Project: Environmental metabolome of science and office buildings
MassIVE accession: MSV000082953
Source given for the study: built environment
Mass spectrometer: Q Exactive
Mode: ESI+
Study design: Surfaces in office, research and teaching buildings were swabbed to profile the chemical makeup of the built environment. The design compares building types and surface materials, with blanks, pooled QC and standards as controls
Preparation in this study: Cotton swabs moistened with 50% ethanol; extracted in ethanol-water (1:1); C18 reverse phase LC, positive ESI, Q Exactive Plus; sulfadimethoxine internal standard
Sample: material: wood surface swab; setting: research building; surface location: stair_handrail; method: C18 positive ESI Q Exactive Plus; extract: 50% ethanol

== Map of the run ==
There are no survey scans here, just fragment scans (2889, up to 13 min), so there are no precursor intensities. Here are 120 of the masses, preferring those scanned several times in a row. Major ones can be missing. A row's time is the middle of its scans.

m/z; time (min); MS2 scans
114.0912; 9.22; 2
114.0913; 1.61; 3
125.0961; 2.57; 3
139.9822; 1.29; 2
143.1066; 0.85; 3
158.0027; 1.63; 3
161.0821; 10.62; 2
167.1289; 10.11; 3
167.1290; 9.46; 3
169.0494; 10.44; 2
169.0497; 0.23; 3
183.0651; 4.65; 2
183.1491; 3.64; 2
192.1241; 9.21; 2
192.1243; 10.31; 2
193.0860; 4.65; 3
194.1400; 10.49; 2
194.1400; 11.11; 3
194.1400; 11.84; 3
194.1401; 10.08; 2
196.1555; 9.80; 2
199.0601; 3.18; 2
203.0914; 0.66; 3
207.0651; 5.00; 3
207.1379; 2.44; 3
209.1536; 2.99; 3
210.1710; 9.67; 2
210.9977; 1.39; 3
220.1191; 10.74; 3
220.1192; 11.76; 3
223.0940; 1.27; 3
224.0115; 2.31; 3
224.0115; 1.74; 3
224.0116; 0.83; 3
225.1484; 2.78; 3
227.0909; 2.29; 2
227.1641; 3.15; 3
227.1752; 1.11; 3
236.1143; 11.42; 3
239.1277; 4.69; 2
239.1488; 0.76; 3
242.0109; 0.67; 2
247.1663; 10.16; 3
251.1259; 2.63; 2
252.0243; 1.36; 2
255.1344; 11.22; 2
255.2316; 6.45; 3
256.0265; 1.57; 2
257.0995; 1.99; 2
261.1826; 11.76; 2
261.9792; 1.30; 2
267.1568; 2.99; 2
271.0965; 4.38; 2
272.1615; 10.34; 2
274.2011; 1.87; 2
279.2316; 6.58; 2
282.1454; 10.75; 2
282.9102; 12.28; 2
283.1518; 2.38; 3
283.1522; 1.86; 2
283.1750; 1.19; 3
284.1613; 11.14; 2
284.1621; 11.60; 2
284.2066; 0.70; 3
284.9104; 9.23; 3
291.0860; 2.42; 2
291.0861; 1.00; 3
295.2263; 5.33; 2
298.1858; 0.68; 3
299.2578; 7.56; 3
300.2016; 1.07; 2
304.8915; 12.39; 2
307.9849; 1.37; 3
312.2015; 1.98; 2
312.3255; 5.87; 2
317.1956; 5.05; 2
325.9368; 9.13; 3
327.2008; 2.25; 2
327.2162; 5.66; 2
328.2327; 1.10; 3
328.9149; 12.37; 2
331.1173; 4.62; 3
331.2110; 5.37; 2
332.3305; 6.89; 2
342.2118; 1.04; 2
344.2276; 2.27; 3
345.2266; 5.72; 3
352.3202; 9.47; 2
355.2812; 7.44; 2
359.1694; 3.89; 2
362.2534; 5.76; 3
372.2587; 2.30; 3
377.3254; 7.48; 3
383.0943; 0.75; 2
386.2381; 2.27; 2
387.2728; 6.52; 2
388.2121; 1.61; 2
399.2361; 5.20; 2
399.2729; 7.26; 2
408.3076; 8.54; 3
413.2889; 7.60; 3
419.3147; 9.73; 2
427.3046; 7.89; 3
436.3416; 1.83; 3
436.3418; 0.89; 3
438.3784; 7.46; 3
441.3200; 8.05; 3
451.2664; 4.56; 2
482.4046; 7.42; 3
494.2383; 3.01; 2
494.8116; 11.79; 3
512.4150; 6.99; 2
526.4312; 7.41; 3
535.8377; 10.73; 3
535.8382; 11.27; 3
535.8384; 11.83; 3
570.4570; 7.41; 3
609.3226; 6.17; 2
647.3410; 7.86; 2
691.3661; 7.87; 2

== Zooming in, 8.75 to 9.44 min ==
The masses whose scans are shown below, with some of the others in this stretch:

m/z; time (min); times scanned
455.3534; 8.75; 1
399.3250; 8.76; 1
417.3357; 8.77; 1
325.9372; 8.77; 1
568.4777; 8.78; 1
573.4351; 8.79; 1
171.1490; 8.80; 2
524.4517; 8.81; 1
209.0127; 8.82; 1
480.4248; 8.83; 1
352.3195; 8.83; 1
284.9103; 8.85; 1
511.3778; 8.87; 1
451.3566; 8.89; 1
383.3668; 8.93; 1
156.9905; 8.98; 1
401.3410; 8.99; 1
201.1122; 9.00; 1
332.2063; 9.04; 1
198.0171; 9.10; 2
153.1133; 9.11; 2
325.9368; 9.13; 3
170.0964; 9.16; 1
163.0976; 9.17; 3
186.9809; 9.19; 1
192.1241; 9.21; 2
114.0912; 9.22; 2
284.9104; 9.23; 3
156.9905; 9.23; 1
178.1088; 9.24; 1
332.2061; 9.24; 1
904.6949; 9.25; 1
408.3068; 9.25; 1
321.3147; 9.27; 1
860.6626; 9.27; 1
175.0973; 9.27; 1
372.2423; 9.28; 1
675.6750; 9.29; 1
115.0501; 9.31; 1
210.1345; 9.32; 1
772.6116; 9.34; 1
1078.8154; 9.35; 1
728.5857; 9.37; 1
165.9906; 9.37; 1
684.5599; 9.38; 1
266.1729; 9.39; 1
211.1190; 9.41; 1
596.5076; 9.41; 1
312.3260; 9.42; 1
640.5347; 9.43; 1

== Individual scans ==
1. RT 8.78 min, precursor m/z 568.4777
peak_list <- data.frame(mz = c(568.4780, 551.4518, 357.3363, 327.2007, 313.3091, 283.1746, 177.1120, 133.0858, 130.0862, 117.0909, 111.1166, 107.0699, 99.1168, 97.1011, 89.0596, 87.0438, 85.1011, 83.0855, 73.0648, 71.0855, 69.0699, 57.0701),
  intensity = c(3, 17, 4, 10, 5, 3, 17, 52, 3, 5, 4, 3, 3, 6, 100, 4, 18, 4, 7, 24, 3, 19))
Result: [M+NH4]+ of C30H62O8; a weak lead is CCCCCCCCCCCCCCCCOCCOCCOCCOCCOCCOCCOCCO or something close to it. Likely class: Organooxygen compounds.
Peak formulas, by exact mass:
57.0701 C4H9+
71.0855 C5H11+
73.0648 C4H9O+
83.0855 C6H11+
85.1011 C6H13+
97.1011 C7H13+
117.0909 C6H13O2+
327.2007 C14H31O8+
551.4518 C30H63O8+
568.4780 C30H66NO8+ precursor

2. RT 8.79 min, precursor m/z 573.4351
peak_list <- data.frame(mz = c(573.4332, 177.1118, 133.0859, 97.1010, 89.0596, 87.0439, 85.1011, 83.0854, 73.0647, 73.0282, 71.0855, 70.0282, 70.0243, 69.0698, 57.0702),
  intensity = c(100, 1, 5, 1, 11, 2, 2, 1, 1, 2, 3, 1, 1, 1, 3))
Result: Comes out with scan 1, and together they fit one molecule, C30H62O8, as [M+NH4]+ there and [M+Na]+ here. From this scan alone: Ranked ion formulas (unconfirmed): C32H61O8+ 0.84. If right, neutral C32H60O8, [M+H]+. Assuming C32H61O8+: assigned product ions: 97.1010 C7H13+, 87.0439 C4H7O2+, 85.1011 C6H13+, 83.0854 C6H11+, 73.0647 C4H9O+, 73.0282 C3H5O2+, 71.0855 C5H11+, 69.0698 C5H9+, 57.0702 C4H9+.

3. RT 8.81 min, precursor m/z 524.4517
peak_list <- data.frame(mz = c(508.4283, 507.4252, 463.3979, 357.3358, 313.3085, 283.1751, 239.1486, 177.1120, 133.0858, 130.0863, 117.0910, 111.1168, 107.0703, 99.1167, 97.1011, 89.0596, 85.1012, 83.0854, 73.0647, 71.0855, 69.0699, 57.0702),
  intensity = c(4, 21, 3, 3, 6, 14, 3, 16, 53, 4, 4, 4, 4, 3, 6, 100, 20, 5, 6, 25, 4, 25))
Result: [M+NH4]+ of C28H58O7; a weak lead is CCCCCCCCCCCCCCCCOCCOCCOCCOCCOCCOCCO or something close to it. Likely class: Organooxygen compounds.
Peak formulas, by exact mass:
57.0702 C4H9+
71.0855 C5H11+
73.0647 C4H9O+
83.0854 C6H11+
85.1012 C6H13+
97.1011 C7H13+
117.0910 C6H13O2+
283.1751 C12H27O7+
507.4252 C28H59O7+

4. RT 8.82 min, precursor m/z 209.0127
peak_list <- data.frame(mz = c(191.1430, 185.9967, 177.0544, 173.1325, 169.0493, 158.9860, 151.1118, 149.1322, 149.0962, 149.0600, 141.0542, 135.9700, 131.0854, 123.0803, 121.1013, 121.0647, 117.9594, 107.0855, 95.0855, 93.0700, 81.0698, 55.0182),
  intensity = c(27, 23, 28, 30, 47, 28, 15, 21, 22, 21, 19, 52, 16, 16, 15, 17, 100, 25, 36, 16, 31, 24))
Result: Fragments with one fitting formula: 55.0182 C3H3O+.

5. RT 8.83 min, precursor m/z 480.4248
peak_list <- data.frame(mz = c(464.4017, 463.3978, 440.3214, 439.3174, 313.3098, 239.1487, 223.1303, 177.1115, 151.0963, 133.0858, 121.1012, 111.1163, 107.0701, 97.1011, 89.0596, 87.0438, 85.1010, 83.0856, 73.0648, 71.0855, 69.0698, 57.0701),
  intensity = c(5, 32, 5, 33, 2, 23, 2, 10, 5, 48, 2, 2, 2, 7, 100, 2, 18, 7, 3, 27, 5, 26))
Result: [M+NH4]+ of C26H54O6; a weak lead is 2-[2-[2-[2-(2-hexadecoxyethoxy)ethoxy]ethoxy]ethoxy]ethanol, CCCCCCCCCCCCCCCCOCCOCCOCCOCCOCCO or something close to it. Likely class: Organooxygen compounds.
Chance of each structure for C26H54O6 [M+NH4]+:
2-[2-[2-[2-(2-hexadecoxyethoxy)ethoxy]ethoxy]ethoxy]ethanol, CCCCCCCCCCCCCCCCOCCOCCOCCOCCOCCO (0.27)
not listed (0.73)
Peak formulas, by exact mass:
57.0701 C4H9+
69.0698 C5H9+
71.0855 C5H11+
83.0856 C6H11+
85.1010 C6H13+
97.1011 C7H13+
151.0963 C6H15O4+
239.1487 C10H23O6+
463.3978 C26H55O6+

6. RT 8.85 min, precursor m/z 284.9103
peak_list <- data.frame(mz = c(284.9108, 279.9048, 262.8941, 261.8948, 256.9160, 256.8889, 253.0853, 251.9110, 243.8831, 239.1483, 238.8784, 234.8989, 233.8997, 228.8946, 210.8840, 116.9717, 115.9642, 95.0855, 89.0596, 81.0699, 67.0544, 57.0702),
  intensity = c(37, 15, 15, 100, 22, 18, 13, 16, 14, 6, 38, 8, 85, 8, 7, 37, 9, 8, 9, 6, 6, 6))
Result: Likely inorganic or metal-containing ion.

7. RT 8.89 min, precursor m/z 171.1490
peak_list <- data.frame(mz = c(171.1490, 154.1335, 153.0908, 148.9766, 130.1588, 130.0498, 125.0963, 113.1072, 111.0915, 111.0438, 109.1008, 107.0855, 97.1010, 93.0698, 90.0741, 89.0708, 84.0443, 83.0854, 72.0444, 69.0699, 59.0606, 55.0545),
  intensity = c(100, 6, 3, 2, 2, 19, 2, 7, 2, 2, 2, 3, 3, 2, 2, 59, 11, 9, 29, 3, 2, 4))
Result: Ion C9H19N2O+, likely [M+H]+ of C9H18N2O; structure open.
Chance of each structure for C9H18N2O [M+H]+:
3-Cyclohexyl-1,1-dimethylurea, CN(C)C(=O)NC1CCCCC1 (0.24)
not listed (0.76)
Peak formulas, by exact mass:
55.0545 C4H7+
69.0699 C5H9+
72.0444 C3H6NO+
83.0854 C6H11+
84.0443 C4H6NO+
89.0708 C3H9N2O+
97.1010 C7H13+
107.0855 C8H11+
113.1072 C6H13N2+
125.0963 C8H13O+
171.1490 C9H19N2O+ precursor

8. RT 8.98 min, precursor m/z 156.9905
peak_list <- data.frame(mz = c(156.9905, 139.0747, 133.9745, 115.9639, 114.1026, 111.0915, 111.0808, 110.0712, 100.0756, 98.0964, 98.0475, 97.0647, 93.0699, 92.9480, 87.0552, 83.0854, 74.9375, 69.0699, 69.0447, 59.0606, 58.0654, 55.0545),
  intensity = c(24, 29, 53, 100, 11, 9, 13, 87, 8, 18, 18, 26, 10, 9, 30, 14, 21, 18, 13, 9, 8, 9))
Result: Likely inorganic or metal-containing ion. This scan alone may not settle the call.

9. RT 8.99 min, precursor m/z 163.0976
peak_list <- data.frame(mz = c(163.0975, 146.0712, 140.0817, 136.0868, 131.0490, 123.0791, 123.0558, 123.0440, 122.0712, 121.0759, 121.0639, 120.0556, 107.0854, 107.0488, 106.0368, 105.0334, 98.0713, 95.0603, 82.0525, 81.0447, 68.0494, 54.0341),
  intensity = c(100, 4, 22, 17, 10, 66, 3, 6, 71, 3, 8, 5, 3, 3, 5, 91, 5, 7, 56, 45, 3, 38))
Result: The ion is C8H11N4+.
Peak formulas, by exact mass:
54.0341 C3H4N+
81.0447 C4H5N2+
95.0603 C5H7N2+
98.0713 C4H8N3+
120.0556 C6H6N3+
122.0712 C6H8N3+
123.0791 C6H9N3+•
136.0868 C7H10N3+
146.0712 C8H8N3+
163.0975 C8H11N4+ precursor

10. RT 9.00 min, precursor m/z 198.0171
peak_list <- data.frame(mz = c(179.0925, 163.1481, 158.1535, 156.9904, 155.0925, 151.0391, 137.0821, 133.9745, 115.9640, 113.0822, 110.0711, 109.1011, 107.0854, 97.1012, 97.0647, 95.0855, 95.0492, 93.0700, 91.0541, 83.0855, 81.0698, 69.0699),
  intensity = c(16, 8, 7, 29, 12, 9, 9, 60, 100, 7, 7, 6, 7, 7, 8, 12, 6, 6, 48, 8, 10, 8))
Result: Not annotated.

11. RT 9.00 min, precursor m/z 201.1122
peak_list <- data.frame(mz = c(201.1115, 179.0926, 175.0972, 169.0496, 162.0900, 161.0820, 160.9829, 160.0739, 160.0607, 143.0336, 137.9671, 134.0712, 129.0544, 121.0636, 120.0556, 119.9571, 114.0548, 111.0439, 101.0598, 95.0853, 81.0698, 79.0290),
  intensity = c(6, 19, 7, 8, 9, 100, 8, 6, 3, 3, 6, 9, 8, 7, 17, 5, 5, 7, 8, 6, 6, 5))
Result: Tentative composition C10H17O4+. This spectrum alone may not be enough to confirm it.

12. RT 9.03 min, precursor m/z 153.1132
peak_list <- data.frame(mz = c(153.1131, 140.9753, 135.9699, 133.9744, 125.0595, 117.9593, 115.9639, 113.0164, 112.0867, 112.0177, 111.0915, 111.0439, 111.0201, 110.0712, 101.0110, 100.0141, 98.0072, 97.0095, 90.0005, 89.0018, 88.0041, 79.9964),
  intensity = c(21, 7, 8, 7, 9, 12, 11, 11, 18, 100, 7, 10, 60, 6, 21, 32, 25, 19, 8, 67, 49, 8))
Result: The ion is C7H13N4+. This scan alone may not settle the call. Much of the strong signal is not assigned to this ion.

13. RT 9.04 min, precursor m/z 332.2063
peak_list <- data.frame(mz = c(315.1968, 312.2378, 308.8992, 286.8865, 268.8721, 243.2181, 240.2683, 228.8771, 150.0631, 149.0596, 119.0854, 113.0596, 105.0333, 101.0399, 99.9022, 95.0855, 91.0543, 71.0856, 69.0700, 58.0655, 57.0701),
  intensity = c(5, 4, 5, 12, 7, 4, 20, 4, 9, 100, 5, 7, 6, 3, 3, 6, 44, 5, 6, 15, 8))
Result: Tentative composition C16H30NO6+. This spectrum alone may not be enough to confirm it.
Peak formulas, by exact mass:
57.0701 C4H9+
58.0655 C3H8N+
69.0700 C5H9+
71.0856 C5H11+
91.0543 C7H7+
95.0855 C7H11+
105.0333 C7H5O+
113.0596 C6H9O2+
119.0854 C9H11+
149.0596 C9H9O2+

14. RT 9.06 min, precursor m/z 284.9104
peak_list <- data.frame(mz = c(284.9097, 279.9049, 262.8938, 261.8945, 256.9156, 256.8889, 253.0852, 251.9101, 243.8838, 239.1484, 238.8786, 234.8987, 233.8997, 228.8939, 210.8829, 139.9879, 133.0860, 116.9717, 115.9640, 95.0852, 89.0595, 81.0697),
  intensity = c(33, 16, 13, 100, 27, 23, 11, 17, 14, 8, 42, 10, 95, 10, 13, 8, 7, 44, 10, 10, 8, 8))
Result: Likely inorganic or metal-containing ion.

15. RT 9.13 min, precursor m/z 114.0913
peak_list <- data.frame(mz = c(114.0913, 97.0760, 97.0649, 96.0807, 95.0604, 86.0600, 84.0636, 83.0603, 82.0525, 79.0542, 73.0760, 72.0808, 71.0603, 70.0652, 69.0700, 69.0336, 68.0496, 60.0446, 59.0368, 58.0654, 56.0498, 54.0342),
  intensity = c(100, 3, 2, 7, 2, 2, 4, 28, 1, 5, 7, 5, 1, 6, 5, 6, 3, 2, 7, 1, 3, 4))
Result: Ion C6H12NO+, likely [M+H]+ of C6H11NO; structure open.
Chance of each structure for C6H11NO [M+H]+:
Caprolactam, OC1=NCCCCC1 (0.41)
3-iminohexan-2-one, CCCC(=N)C(C)=O (0.04)
not listed (0.55)
Peak formulas, by exact mass:
54.0342 C3H4N+
56.0498 C3H6N+
60.0446 C2H6NO+
68.0496 C4H6N+
69.0336 C4H5O+
69.0700 C5H9+
70.0652 C4H8N+
72.0808 C4H10N+
79.0542 C6H7+
86.0600 C4H8NO+
96.0807 C6H10N+
97.0649 C6H9O+
114.0913 C6H12NO+ precursor

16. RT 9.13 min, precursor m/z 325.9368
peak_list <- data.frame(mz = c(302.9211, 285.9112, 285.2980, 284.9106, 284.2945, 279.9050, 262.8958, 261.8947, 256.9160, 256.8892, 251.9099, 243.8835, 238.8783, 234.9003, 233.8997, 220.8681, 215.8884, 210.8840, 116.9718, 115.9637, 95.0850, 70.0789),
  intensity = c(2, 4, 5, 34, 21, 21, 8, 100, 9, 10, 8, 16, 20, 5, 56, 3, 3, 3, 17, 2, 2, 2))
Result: Likely inorganic or metal-containing ion.

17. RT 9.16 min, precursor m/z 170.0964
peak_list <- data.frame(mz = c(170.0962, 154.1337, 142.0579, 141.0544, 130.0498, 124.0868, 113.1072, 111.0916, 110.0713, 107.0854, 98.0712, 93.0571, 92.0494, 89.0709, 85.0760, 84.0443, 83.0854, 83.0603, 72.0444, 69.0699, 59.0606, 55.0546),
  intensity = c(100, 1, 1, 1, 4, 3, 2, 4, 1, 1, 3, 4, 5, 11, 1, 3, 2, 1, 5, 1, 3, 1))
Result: The ion is C12H12N+. Possibly formed in the source.

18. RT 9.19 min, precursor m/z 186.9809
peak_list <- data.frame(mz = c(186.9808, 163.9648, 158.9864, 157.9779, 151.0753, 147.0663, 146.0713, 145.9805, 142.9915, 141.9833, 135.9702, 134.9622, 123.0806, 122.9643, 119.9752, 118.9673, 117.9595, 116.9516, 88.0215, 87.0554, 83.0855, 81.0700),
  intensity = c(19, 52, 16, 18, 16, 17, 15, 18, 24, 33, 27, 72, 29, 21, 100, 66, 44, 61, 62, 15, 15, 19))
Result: Likely inorganic or metal-containing ion.

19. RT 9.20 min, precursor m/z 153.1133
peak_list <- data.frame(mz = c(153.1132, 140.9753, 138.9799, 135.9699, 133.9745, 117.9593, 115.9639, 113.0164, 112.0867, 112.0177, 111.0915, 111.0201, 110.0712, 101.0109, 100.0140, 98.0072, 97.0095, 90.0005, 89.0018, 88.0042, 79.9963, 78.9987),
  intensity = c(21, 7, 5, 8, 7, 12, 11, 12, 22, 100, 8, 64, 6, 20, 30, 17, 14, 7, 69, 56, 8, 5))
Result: The ion is C7H13N4+. This scan alone may not settle the call. Much of the strong signal is not assigned to this ion.

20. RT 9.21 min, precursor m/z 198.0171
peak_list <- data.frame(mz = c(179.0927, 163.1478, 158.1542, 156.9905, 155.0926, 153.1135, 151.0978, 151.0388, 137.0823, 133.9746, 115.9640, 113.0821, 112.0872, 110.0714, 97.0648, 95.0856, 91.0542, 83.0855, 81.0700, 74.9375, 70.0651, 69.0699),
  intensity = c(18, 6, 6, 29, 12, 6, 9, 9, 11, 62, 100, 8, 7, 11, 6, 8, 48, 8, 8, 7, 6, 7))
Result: Not annotated.

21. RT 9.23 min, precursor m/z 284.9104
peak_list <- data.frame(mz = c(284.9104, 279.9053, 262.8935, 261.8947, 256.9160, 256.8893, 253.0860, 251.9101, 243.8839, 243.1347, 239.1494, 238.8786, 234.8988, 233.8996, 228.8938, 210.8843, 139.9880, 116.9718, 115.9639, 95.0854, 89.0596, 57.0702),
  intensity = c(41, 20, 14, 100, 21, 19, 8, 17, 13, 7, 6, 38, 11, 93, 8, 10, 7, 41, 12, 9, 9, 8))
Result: Likely inorganic or metal-containing ion.

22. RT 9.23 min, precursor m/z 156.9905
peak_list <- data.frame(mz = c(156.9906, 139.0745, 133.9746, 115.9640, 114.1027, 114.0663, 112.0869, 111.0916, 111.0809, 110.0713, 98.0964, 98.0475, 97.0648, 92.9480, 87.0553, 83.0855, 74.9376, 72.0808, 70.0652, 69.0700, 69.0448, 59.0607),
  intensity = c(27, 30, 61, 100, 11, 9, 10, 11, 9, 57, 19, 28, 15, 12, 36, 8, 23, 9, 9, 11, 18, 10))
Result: Likely inorganic or metal-containing ion. This scan alone may not settle the call.

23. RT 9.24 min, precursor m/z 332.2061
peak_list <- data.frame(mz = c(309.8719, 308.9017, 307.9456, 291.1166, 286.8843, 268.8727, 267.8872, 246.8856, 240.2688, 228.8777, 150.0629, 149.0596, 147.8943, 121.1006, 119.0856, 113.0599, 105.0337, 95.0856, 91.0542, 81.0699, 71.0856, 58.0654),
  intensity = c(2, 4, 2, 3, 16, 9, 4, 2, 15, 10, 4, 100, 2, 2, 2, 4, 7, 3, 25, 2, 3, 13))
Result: Tentative composition C16H30NO6+. This spectrum alone may not be enough to confirm it.
Peak formulas, by exact mass:
58.0654 C3H8N+
91.0542 C7H7+
105.0337 C7H5O+
113.0599 C6H9O2+
149.0596 C9H9O2+

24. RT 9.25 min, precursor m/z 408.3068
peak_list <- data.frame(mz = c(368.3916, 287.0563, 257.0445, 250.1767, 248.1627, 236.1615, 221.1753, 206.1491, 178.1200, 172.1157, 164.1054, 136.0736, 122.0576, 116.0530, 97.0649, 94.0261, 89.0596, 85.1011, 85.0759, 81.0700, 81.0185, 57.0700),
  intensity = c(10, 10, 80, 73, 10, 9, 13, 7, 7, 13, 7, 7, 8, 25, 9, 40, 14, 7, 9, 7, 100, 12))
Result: Ion C22H43NNaO4+, likely [M+Na]+ of C22H43NO4; structure open.
Peak formulas, by exact mass:
57.0700 C4H9+
81.0700 C6H9+
85.1011 C6H13+
94.0261 C3H5NNaO+
97.0649 C6H9O+
122.0576 C5H9NNaO+
136.0736 C6H11NNaO+
164.1054 C8H15NNaO+
178.1200 C9H17NNaO+
221.1753 C11H25O4+
236.1615 C12H23NNaO2+
248.1627 C13H23NNaO2+
250.1767 C13H25NNaO2+

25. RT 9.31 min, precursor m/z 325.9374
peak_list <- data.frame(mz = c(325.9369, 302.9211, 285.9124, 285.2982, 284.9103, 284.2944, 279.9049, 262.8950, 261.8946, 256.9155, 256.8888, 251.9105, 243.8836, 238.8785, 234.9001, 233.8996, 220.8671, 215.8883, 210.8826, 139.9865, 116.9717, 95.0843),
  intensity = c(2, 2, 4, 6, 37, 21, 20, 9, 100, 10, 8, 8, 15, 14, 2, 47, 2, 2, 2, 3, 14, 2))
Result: Likely inorganic or metal-containing ion.

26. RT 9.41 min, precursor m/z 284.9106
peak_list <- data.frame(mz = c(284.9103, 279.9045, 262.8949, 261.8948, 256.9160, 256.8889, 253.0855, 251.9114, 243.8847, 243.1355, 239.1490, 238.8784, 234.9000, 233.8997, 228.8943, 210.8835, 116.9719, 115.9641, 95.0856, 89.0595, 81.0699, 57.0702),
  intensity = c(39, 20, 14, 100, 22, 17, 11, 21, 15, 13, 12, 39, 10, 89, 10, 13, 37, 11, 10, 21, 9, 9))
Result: Likely inorganic or metal-containing ion.

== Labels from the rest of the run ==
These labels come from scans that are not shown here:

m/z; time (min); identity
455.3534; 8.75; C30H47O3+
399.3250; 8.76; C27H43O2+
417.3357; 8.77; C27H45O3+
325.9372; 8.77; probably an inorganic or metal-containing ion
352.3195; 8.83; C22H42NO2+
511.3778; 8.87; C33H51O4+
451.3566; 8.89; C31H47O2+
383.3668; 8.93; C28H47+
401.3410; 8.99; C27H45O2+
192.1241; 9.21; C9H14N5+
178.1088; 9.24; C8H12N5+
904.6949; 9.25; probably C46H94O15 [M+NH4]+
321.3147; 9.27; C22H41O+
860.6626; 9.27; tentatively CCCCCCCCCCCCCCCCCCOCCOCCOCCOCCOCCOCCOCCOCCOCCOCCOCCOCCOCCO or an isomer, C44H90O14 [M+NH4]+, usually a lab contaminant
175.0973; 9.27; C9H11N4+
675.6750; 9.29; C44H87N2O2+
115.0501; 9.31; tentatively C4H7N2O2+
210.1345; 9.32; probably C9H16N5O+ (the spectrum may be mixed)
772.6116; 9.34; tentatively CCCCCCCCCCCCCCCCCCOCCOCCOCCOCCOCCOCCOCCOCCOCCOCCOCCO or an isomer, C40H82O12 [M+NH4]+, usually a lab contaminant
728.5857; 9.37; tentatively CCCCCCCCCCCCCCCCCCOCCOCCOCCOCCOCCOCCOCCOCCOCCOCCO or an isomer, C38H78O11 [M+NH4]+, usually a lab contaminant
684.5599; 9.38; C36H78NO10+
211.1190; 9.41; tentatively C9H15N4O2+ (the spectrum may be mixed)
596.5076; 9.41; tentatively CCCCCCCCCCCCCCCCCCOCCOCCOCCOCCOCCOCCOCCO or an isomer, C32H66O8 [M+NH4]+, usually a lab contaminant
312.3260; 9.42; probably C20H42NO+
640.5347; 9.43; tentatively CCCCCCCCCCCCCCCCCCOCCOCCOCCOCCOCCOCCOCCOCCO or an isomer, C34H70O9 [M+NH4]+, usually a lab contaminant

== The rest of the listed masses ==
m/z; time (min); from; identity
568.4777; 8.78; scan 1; tentatively CCCCCCCCCCCCCCCCOCCOCCOCCOCCOCCOCCOCCO or an isomer, C30H62O8 [M+NH4]+, usually a lab contaminant
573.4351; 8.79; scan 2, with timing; probably [M+Na]+ of the molecule that gives 568.4777 (tentatively CCCCCCCCCCCCCCCCOCCOCCOCCOCCOCCOCCOCCO or an isomer), usually a lab contaminant
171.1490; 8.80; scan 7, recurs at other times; probably C9H18N2O [M+H]+ (perhaps background, or a peak's tail)
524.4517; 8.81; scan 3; tentatively CCCCCCCCCCCCCCCCOCCOCCOCCOCCOCCOCCO or an isomer, C28H58O7 [M+NH4]+, usually a lab contaminant
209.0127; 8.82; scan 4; unknown
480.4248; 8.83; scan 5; tentatively 2-[2-[2-[2-(2-hexadecoxyethoxy)ethoxy]ethoxy]ethoxy]ethanol or an isomer, C26H54O6 [M+NH4]+, usually a lab contaminant
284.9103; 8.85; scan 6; probably an inorganic or metal-containing ion
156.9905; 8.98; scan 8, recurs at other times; probably an inorganic or metal-containing ion (perhaps background, or a peak's tail)
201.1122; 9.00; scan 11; tentatively C10H17O4+
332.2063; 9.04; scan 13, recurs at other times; tentatively C16H30NO6+ (perhaps background, or a peak's tail)
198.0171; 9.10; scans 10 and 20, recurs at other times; unknown (perhaps background, or a peak's tail)
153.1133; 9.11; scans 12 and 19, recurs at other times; probably C7H13N4+ (the spectrum may be mixed) (perhaps background, or a peak's tail)
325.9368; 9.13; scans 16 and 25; probably an inorganic or metal-containing ion
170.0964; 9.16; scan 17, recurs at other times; probably C12H12N+ (perhaps background, or a peak's tail)
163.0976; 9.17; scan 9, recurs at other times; C8H11N4+ (perhaps background, or a peak's tail)
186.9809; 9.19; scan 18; probably an inorganic or metal-containing ion
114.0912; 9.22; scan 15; probably C6H11NO [M+H]+
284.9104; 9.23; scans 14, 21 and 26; probably an inorganic or metal-containing ion
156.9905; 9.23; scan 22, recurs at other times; probably an inorganic or metal-containing ion (perhaps background, or a peak's tail)
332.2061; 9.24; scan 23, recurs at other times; tentatively C16H30NO6+ (perhaps background, or a peak's tail)
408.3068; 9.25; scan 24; probably C22H43NO4 [M+Na]+
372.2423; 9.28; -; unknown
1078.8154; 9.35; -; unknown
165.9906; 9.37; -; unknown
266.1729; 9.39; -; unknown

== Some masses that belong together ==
- At 8.78 min, 2 masses probably come from one molecule, tentatively CCCCCCCCCCCCCCCCOCCOCCOCCOCCOCCOCCOCCO or an isomer (C30H62O8), usually a lab contaminant: 568.4777 [M+NH4]+ and 573.4351 [M+Na]+.